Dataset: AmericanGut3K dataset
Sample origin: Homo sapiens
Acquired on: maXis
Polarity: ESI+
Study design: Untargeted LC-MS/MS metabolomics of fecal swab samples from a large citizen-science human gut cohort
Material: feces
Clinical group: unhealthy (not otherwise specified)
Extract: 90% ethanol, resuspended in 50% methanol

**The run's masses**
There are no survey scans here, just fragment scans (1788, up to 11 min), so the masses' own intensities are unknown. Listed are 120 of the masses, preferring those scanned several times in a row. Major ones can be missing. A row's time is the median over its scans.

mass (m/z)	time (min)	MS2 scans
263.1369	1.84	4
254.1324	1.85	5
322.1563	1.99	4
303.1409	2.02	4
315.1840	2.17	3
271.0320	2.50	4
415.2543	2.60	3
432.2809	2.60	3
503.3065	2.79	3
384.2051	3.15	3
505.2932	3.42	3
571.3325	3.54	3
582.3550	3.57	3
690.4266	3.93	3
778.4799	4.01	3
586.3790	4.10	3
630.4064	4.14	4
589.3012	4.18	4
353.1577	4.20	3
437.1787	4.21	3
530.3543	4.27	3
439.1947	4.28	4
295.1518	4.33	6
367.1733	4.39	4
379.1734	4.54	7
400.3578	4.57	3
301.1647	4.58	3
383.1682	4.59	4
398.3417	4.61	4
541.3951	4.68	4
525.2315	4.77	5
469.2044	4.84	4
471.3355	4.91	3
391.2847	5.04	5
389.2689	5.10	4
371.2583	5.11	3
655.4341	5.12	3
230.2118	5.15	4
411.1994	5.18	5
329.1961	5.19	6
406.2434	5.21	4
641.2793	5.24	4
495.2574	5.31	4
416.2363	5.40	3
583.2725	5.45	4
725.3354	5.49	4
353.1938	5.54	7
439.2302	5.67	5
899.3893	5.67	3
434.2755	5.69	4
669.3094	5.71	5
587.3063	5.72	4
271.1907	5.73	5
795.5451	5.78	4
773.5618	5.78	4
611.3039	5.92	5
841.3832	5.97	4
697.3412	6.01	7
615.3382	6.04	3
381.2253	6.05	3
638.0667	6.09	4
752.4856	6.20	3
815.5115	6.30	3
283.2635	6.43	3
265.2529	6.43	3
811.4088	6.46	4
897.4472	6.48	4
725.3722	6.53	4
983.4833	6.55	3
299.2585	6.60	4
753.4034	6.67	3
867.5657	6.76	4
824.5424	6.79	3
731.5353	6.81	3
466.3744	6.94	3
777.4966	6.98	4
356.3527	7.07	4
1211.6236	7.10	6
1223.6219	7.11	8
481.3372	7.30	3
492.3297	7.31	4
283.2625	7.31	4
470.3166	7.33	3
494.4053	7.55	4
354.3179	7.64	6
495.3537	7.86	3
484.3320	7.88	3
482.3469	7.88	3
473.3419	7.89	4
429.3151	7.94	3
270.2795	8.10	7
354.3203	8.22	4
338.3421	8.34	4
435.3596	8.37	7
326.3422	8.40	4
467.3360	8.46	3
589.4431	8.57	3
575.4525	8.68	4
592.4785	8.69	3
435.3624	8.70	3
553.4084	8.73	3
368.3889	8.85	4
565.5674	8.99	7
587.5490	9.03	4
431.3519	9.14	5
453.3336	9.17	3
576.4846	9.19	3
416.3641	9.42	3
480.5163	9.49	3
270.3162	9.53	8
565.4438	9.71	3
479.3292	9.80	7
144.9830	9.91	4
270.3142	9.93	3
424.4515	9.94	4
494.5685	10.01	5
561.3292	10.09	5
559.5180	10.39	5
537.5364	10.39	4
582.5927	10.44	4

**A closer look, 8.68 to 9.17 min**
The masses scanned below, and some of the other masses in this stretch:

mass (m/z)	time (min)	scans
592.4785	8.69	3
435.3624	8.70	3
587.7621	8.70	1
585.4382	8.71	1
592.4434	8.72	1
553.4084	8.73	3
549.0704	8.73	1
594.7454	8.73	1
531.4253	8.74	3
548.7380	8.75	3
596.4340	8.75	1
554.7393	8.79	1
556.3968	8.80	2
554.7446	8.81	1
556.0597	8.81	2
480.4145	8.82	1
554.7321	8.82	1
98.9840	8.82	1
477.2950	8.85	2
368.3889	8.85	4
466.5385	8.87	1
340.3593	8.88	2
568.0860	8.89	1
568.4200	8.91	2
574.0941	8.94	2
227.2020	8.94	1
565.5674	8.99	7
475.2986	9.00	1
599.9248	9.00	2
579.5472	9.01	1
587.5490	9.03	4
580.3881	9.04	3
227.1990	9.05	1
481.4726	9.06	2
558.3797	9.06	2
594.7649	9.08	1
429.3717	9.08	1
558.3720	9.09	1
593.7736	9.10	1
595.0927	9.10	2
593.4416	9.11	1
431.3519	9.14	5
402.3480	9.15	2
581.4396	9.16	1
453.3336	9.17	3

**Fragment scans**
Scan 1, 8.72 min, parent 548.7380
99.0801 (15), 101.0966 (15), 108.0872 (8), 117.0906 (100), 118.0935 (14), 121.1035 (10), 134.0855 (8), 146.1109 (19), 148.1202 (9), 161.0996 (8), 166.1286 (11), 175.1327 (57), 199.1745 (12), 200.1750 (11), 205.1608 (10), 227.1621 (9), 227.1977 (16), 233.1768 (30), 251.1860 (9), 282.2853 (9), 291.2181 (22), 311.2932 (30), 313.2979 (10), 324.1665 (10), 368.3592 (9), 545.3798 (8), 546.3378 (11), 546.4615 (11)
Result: Small ions: 101.0966 C6H13O+.

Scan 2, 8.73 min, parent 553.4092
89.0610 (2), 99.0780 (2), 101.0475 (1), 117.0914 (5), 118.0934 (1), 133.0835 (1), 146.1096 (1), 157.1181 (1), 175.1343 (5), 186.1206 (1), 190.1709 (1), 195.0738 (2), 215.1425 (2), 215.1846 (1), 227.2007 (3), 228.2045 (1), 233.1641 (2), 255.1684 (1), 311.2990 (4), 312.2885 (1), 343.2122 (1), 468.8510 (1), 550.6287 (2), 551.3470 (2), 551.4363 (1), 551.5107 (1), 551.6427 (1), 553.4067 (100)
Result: Ion formula probably C30H58NaO7+. This ion alone may not settle the call.

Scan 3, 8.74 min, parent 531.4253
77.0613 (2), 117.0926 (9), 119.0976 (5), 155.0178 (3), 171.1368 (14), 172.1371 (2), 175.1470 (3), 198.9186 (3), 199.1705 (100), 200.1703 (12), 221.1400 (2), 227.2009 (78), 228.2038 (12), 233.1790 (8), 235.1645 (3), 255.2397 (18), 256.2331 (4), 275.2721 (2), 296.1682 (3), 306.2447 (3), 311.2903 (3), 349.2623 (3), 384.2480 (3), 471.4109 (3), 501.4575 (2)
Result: Ion formula C30H59O7+; adduct and structure open. This scan alone may not settle the call.

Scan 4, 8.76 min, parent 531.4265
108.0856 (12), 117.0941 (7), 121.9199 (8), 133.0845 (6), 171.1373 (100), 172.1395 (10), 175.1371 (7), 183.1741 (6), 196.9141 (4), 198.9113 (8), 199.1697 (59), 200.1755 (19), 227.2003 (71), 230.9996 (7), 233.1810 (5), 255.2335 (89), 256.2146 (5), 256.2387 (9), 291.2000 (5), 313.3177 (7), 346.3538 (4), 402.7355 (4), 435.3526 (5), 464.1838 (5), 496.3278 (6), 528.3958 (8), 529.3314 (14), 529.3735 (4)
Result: Ion formula C30H59O7+; adduct and structure open. This scan alone may not settle the call. Confidence 0.92.
Fragment ions:
- m/z 171.1373 C10H19O2+
- m/z 183.1741 C12H23O+
- m/z 199.1697 C12H23O2+
- m/z 227.2003 C14H27O2+

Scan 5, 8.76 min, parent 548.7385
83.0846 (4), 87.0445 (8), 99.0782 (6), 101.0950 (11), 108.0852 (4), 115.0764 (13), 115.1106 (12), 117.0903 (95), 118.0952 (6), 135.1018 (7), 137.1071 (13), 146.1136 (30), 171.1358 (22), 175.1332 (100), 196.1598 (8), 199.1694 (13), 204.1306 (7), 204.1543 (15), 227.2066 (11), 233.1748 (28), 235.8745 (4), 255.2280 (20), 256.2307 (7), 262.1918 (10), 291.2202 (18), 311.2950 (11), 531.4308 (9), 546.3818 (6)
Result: Small ions: 137.1071 C8H13N2+, 135.1018 C6H15O3+, 87.0445 C4H7O2+.

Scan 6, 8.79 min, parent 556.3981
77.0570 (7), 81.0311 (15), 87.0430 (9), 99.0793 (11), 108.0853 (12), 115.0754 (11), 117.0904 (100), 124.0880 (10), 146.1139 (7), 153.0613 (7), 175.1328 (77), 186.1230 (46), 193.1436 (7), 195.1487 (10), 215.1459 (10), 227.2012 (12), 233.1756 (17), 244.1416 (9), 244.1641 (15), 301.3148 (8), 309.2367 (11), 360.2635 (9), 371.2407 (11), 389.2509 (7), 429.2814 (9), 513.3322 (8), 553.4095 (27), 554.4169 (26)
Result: Ion formula probably C34H54NO5+. This scan alone may not settle the call. Confidence 0.76.
Fragment ions:
- m/z 87.0430 C4H7O2+
- m/z 115.0754 C6H11O2+
- m/z 117.0904 C6H13O2+
- m/z 175.1328 C9H19O3+
- m/z 193.1436 C9H21O4+
- m/z 227.2012 C14H27O2+
- m/z 233.1756 C12H25O4+

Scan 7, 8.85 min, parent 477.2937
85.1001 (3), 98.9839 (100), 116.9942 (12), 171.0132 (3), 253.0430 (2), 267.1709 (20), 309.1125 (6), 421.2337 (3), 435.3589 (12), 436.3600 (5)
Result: Formula candidates: C24H42N2NaO6+, score 0.09.

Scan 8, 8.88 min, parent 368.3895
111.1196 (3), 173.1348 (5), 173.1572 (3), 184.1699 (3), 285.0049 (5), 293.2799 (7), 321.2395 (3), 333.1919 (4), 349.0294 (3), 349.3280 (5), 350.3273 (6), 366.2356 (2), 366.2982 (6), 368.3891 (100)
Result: Ion formula probably C24H50NO+. This scan alone may not settle the call.

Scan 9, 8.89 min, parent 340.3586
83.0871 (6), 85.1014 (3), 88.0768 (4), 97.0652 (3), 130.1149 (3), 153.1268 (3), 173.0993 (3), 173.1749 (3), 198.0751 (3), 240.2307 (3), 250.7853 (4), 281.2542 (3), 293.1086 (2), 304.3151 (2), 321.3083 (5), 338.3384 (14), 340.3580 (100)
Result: Ion formula C22H46NO+; adduct and structure open. This scan alone may not settle the call.

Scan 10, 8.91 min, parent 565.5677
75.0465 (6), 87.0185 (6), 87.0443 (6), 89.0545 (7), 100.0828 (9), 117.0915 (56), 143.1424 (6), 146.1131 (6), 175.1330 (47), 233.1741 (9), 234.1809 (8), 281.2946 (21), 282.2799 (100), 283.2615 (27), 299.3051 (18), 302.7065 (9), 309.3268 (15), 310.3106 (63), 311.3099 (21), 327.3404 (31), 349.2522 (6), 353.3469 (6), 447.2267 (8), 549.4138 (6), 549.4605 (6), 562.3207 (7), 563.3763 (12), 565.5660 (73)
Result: Likely N-[2-(hexadecanoylamino)ethyl]octadecanamide, CCCCCCCCCCCCCCCCCC(=O)NCCNC(=O)CCCCCCCCCCCCCCC or a close isomer (C36H72N2O2, [M+H]+). Confidence 0.73. Class: Fatty Acyls.
Fragment ions:
- m/z 87.0185 C2H3N2O2+
- m/z 87.0443 C4H7O2+
- m/z 117.0915 C6H13O2+
- m/z 143.1424 C9H19O+
- m/z 281.2946 C18H37N2+
- m/z 282.2799 C18H36NO+
- m/z 283.2615 C18H35O2+
- m/z 299.3051 C18H39N2O+
- m/z 309.3268 C20H41N2+
- m/z 310.3106 C20H40NO+
- m/z 565.5660 C36H73N2O2+ (precursor)

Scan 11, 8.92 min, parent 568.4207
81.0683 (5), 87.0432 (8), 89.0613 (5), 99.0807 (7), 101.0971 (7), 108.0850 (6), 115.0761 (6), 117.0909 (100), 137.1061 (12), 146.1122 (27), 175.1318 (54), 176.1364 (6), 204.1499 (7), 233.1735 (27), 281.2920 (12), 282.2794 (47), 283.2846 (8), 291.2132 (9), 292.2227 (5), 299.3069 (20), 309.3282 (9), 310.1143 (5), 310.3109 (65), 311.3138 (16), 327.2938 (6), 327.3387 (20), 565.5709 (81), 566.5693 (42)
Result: Ion formula probably C32H58NO7+. This scan alone may not settle the call. Confidence 0.79.
Fragment ions:
- m/z 87.0432 C4H7O2+
- m/z 99.0807 C6H11O+
- m/z 115.0761 C6H11O2+
- m/z 117.0909 C6H13O2+
- m/z 175.1318 C9H19O3+
- m/z 233.1735 C12H25O4+
- m/z 282.2794 C18H36NO+
- m/z 310.3109 C20H40NO+

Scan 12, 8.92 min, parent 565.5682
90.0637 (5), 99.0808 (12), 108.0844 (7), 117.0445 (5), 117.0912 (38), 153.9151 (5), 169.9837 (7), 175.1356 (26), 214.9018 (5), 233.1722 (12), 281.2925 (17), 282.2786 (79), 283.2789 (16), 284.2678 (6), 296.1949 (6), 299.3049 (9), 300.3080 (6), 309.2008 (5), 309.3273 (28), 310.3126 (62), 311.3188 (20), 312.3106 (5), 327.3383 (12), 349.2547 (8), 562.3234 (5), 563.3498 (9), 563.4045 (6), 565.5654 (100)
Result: Likely N-[2-(hexadecanoylamino)ethyl]octadecanamide, CCCCCCCCCCCCCCCCCC(=O)NCCNC(=O)CCCCCCCCCCCCCCC or a close isomer (C36H72N2O2, [M+H]+). Confidence 0.75. Class: Fatty Acyls.
Fragment ions:
- m/z 99.0808 C6H11O+
- m/z 117.0912 C6H13O2+
- m/z 175.1356 C12H17N+•
- m/z 282.2786 C18H36NO+
- m/z 299.3049 C18H39N2O+
- m/z 309.3273 C20H41N2+
- m/z 327.3383 C20H43N2O+
- m/z 565.5654 C36H73N2O2+ (precursor)

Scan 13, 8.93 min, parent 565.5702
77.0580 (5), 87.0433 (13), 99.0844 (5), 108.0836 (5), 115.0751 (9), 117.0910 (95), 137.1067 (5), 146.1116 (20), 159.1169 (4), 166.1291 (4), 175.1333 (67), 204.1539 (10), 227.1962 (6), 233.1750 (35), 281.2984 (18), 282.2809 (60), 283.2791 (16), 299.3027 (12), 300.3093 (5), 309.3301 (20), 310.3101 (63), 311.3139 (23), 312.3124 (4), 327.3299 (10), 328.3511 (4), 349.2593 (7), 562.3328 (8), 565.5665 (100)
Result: Ion formula probably C36H73N2O2+. This scan alone may not settle the call.

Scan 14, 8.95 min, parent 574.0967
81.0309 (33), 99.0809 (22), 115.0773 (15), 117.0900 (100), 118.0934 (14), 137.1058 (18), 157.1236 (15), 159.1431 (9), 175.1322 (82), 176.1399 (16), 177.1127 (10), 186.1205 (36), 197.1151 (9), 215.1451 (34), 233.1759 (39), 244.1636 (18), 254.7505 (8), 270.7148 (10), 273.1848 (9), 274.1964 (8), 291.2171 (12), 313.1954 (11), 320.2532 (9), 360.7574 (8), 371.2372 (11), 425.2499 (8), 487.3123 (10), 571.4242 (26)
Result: Small ions: 99.0809 C6H11O+.

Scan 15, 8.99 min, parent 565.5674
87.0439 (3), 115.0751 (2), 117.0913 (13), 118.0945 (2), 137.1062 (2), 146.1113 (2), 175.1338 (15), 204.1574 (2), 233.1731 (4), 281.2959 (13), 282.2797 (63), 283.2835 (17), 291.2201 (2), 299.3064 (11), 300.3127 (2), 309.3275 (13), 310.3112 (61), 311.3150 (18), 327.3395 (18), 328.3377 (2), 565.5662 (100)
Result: Likely N-[2-(hexadecanoylamino)ethyl]octadecanamide, CCCCCCCCCCCCCCCCCC(=O)NCCNC(=O)CCCCCCCCCCCCCCC or a close isomer (C36H72N2O2, [M+H]+). Confidence 0.72.
Fragment ions:
- m/z 87.0439 C4H7O2+
- m/z 117.0913 C6H13O2+
- m/z 281.2959 C18H37N2+
- m/z 282.2797 C18H36NO+
- m/z 299.3064 C18H39N2O+
- m/z 309.3275 C20H41N2+
- m/z 310.3112 C20H40NO+
- m/z 565.5662 C36H73N2O2+ (precursor)

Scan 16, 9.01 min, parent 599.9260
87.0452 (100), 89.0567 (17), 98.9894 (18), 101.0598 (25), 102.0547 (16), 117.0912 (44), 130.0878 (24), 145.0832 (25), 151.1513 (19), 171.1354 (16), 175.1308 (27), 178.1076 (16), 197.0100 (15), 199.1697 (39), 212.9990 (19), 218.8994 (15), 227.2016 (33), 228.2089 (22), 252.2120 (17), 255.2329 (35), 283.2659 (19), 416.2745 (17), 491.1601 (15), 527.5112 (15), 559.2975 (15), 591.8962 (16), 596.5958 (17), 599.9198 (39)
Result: Small ions: 117.0912 C6H13O2+, 102.0547 C4H8NO2+.

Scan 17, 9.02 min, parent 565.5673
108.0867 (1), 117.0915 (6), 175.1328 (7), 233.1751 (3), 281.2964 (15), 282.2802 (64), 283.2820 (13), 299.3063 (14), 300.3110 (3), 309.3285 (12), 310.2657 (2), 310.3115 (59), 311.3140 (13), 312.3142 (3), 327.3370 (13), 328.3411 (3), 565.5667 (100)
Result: Likely N-[2-(hexadecanoylamino)ethyl]octadecanamide, CCCCCCCCCCCCCCCCCC(=O)NCCNC(=O)CCCCCCCCCCCCCCC or a close isomer (C36H72N2O2, [M+H]+). Confidence 0.73. Class: Fatty Acyls.
Fragment ions:
- m/z 117.0915 C6H13O2+
- m/z 281.2964 C18H37N2+
- m/z 282.2802 C18H36NO+
- m/z 299.3063 C18H39N2O+
- m/z 310.3115 C20H40NO+
- m/z 327.3370 C20H43N2O+
- m/z 565.5667 C36H73N2O2+ (precursor)

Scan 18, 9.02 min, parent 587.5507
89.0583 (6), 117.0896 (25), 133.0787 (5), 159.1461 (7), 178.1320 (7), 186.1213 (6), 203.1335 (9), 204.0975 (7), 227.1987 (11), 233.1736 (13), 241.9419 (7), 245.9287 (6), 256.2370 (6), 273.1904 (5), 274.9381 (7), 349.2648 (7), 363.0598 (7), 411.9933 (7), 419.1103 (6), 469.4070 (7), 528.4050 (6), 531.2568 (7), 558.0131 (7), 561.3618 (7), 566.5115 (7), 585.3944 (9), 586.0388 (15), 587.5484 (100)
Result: Appears at about the same time as scan 10, and together they fit one molecule, C36H72N2O2, as [M+H]+ there and [M+Na]+ here. That would make the ion C36H72N2NaO2+.

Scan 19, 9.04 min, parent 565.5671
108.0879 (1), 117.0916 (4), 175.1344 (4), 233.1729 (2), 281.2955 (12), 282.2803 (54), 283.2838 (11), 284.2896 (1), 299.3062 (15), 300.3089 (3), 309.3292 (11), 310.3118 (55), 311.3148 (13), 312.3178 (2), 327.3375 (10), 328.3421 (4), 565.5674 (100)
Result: Likely N-[2-(hexadecanoylamino)ethyl]octadecanamide, CCCCCCCCCCCCCCCCCC(=O)NCCNC(=O)CCCCCCCCCCCCCCC or a close isomer (C36H72N2O2, [M+H]+). Confidence 0.73. Class: Fatty Acyls.
Fragment ions:
- m/z 117.0916 C6H13O2+
- m/z 281.2955 C18H37N2+
- m/z 282.2803 C18H36NO+
- m/z 299.3062 C18H39N2O+
- m/z 310.3118 C20H40NO+
- m/z 327.3375 C20H43N2O+
- m/z 565.5674 C36H73N2O2+ (precursor)

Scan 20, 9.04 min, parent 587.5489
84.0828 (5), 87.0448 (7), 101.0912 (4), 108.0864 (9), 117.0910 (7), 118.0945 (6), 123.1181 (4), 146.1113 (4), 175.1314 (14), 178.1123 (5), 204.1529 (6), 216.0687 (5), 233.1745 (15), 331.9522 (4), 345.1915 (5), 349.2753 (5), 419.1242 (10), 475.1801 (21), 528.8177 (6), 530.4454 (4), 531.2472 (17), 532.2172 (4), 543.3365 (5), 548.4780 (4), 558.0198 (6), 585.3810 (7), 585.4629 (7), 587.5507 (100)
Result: Appears at about the same time as scan 10, and together they fit one molecule, C36H72N2O2, as [M+H]+ there and [M+Na]+ here. That would make the ion C36H72N2NaO2+.

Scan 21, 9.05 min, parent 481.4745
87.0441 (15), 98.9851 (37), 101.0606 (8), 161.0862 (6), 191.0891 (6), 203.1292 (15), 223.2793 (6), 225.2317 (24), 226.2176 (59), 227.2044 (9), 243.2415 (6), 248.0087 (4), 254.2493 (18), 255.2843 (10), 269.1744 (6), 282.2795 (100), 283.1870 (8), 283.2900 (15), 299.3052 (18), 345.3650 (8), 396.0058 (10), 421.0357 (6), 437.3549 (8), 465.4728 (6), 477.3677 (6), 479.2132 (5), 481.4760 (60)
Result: Small ions: 101.0606 C5H9O2+, 87.0441 C4H7O2+.

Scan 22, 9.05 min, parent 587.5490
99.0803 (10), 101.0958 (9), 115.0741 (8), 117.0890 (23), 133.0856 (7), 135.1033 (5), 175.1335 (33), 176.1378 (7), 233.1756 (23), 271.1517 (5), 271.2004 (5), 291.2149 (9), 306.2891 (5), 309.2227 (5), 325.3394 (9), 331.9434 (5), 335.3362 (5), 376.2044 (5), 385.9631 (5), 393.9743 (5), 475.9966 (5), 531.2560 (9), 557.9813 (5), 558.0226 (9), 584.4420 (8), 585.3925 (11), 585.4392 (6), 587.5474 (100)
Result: Elutes with scan 10, and the two masses fit one molecule, C36H72N2O2, as [M+H]+ there and [M+Na]+ here. So this ion is probably C36H72N2NaO2+.

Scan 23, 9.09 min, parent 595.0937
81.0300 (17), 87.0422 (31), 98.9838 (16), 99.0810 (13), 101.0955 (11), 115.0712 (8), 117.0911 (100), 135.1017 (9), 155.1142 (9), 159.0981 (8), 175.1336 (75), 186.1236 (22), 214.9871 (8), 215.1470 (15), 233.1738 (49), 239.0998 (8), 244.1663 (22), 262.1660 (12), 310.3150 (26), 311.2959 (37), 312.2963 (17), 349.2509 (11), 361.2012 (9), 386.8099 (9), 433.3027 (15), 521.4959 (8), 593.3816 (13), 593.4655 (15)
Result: Small ions: 135.1017 C6H15O3+, 99.0810 C6H11O+.

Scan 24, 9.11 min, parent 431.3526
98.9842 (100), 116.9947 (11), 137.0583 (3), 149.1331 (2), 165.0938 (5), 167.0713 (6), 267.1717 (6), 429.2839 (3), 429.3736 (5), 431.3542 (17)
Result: Ion formula probably C28H47O3+. This scan alone may not settle the call. Some main peaks are unassigned, so the spectrum may be mixed.

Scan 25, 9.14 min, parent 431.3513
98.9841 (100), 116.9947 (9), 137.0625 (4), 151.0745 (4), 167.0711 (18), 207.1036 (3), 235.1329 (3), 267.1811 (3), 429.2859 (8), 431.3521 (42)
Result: Ion formula C28H47O3+; adduct and structure open. This scan alone may not settle the call. Some main peaks are unassigned, so the spectrum may be mixed.

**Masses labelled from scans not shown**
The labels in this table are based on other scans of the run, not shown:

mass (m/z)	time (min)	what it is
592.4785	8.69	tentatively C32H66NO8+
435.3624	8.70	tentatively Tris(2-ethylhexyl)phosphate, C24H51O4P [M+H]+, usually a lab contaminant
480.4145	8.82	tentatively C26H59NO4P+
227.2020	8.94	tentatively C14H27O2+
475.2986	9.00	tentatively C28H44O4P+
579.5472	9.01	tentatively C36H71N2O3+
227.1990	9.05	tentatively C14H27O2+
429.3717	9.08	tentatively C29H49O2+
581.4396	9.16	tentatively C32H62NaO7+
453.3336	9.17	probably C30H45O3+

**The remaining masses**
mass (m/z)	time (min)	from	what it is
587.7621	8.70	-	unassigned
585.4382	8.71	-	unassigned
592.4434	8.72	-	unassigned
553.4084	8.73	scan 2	tentatively C30H58NaO7+
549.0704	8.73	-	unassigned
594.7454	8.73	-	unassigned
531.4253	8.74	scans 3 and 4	probably C30H59O7+
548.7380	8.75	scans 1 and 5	unassigned
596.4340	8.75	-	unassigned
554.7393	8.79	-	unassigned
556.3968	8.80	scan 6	tentatively C34H54NO5+
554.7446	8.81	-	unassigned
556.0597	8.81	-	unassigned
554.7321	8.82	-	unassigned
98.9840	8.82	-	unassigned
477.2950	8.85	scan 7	unassigned
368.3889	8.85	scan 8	tentatively C24H50NO+
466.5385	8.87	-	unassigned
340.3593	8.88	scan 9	probably C22H46NO+
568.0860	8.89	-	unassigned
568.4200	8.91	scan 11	tentatively C32H58NO7+
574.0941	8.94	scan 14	unassigned
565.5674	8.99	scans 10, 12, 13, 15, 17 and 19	likely N-[2-(hexadecanoylamino)ethyl]octadecanamide or an isomer, C36H72N2O2 [M+H]+, usually a lab contaminant
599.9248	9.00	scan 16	unassigned
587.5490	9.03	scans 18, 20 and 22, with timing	probably [M+Na]+ of the molecule that gives 565.5674 (likely N-[2-(hexadecanoylamino)ethyl]octadecanamide or an isomer), usually a lab contaminant
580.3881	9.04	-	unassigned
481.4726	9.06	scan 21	unassigned
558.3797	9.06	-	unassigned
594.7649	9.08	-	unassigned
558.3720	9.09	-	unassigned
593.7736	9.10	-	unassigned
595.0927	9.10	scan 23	unassigned
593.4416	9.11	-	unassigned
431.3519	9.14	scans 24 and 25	tentatively C28H47O3+ (the spectrum may be mixed)
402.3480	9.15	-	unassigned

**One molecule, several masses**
- At 8.99 min, 2 masses probably come from one molecule, likely N-[2-(hexadecanoylamino)ethyl]octadecanamide or an isomer (C36H72N2O2), usually a lab contaminant: 565.5674 [M+H]+ and 587.5490 [M+Na]+.